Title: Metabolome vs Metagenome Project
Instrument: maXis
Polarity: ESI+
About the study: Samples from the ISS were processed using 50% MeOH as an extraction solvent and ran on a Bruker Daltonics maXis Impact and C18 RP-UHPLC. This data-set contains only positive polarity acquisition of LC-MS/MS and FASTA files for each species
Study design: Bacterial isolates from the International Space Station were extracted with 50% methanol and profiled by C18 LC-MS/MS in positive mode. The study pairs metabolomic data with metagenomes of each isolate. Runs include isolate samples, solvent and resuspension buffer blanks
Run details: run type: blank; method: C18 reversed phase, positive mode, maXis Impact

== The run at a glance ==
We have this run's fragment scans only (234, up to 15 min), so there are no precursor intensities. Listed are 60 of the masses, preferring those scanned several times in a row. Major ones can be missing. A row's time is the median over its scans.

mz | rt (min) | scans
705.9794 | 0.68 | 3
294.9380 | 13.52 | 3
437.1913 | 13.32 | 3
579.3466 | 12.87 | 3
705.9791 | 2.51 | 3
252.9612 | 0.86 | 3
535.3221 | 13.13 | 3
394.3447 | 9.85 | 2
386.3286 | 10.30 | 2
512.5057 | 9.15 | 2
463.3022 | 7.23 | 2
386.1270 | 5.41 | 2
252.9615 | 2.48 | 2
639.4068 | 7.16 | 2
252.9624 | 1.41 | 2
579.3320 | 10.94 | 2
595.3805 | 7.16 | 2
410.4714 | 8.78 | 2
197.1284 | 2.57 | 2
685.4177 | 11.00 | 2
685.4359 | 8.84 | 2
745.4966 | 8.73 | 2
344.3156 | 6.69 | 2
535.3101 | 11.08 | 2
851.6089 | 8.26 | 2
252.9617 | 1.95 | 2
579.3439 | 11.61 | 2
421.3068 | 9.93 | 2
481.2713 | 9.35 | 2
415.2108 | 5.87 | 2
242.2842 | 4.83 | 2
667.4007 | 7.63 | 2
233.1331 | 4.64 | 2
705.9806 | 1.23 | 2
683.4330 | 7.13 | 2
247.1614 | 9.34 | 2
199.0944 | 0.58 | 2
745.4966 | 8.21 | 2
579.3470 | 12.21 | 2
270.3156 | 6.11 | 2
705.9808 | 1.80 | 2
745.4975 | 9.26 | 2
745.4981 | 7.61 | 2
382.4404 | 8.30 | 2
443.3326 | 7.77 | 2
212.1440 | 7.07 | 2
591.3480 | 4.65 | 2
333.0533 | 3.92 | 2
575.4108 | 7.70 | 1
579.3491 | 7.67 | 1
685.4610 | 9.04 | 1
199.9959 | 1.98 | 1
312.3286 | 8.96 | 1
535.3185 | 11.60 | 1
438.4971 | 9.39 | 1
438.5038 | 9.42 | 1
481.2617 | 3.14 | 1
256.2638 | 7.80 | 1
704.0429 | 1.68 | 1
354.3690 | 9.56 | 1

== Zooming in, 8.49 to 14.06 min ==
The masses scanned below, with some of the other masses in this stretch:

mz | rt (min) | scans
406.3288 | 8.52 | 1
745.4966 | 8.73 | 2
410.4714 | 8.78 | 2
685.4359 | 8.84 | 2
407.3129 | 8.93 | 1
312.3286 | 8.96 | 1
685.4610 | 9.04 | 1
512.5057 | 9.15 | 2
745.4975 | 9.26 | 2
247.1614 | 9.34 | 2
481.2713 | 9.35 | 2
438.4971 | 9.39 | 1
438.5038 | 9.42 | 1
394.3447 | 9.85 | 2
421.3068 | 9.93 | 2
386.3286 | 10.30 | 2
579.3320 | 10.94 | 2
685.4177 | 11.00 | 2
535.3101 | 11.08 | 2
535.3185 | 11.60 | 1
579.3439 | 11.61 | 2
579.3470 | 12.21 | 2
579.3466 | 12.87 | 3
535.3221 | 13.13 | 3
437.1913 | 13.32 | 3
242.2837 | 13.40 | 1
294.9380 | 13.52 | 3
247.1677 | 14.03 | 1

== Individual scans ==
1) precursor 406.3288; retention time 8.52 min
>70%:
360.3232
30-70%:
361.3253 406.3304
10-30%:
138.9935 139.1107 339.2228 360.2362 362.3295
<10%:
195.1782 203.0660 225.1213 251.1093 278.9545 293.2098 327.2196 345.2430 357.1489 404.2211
The ion is C23H45NNaO3+. Another ion of the same compound would help confirm this.
Peak assignments: 406.3304 C23H45NNaO3+ (precursor) | 360.3232 C22H43NNaO+ (loss of CH2O2) | 293.2098 C16H30NaO3+ | 139.1107 C9H15O+

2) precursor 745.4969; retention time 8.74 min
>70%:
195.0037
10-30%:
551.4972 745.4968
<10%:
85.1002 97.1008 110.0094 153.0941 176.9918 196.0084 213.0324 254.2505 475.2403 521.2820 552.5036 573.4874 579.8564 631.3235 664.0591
Likely formula C38H75O10P ([M+Na]+, ion C38H75NaO10P+). Likely class: Glycerophospholipids.
Peak assignments: 745.4968 C38H75NaO10P+ (precursor) | 475.2403 C21H41NaO8P+ | 195.0037 C3H9NaO6P+ | 176.9918 C3H7NaO5P+ | 97.1008 C7H13+

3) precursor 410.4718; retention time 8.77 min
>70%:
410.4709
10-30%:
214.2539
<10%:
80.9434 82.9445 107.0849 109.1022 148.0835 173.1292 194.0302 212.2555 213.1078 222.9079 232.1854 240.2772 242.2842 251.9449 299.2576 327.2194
Best ion formula, uncertain: C28H60N+.

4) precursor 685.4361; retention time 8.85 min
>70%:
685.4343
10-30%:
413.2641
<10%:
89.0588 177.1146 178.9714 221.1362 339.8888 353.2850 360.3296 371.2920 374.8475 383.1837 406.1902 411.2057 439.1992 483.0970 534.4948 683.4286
Best ion formula, uncertain: C42H63NaO4P+. Another ion of the same compound would help confirm this.

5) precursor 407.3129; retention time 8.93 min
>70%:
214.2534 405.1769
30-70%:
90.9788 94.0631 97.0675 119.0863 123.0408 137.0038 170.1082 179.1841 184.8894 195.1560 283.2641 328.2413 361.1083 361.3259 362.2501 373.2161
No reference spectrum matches. No formula scored well. Low-mass fragments fit 119.0863 C9H11+.

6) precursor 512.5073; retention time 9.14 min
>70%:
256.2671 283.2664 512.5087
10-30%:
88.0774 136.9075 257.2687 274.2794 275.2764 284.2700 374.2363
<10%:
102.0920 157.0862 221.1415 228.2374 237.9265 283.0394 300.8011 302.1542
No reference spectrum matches. No formula scored well. Low-mass fragments fit 157.0862 C8H13O3+, 102.0920 C5H12NO+.

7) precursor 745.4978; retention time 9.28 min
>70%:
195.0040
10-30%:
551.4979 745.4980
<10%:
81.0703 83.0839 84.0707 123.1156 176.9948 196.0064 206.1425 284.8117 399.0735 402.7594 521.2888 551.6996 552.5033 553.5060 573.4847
Likely formula C38H75O10P ([M+Na]+, ion C38H75NaO10P+). Likely class: Glycerophospholipids.
Peak assignments: 745.4980 C38H75NaO10P+ (precursor) | 521.2888 C25H46O9P+

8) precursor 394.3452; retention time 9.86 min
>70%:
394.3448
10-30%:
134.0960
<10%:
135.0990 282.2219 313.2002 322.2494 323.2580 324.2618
Likely DODPA, CC(C)(C)CC(C)(C)c1ccc(Nc2ccc(C(C)(C)CC(C)(C)C)cc2)cc1 (C28H43N, [M+H]+). A better scan would help confirm this.
Peak assignments: 394.3448 C28H44N+ (precursor) | 134.0960 C9H12N+
Structure candidates for C28H43N [M+H]+, most likely first: DODPA, CC(C)(C)CC(C)(C)c1ccc(Nc2ccc(C(C)(C)CC(C)(C)C)cc2)cc1 0.70 | other 0.30

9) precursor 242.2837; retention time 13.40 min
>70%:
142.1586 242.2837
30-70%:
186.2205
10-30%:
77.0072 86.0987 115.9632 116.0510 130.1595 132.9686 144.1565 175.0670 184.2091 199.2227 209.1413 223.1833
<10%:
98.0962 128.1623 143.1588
The ion is C16H36N+. Likely class: Organonitrogen compounds.
Peak assignments: 242.2837 C16H36N+ (precursor) | 186.2205 C12H28N+ (loss of C4H8) | 142.1586 C9H20N+ | 130.1595 C8H20N+

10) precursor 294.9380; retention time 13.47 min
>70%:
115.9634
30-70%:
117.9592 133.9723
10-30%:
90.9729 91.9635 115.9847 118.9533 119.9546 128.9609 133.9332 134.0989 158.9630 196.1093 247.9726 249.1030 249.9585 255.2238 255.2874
Reads as salt cluster ion.

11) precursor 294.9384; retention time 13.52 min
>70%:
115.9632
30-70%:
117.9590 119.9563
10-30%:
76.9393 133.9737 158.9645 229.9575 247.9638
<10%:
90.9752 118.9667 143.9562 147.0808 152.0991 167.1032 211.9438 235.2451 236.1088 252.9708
Reads as salt cluster ion.

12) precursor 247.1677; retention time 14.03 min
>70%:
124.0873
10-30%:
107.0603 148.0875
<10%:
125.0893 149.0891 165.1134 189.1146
Best ion formula, uncertain: C12H19N6+.
Peak assignments: 165.1134 C8H13N4+ (loss of C4H6N2) | 148.0875 C8H10N3+ (loss of C4H9N3) | 124.0873 C6H10N3+ | 107.0603 C6H7N2+

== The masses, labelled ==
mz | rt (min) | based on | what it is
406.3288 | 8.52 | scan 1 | probably C23H45NNaO3+
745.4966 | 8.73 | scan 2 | probably C38H75O10P [M+Na]+
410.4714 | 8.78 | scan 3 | tentatively C28H60N+
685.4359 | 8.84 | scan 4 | tentatively C42H63NaO4P+
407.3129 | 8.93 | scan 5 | unlabelled
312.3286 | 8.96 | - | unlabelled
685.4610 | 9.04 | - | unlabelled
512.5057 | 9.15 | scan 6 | unlabelled
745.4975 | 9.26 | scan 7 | probably C38H75O10P [M+Na]+
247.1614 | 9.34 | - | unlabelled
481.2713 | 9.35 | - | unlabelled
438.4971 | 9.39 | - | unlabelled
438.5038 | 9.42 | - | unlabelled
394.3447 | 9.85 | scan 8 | likely DODPA, C28H43N [M+H]+, usually a lab contaminant
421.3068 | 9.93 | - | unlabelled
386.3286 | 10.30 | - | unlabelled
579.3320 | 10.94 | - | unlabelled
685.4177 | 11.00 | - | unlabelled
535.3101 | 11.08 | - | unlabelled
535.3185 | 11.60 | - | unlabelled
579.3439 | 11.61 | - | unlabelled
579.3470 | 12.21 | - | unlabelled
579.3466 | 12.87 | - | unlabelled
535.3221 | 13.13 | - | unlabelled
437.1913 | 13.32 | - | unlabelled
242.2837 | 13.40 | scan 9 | C16H36N+
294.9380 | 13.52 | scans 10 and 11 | probably a salt cluster ion
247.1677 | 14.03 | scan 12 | tentatively C12H19N6+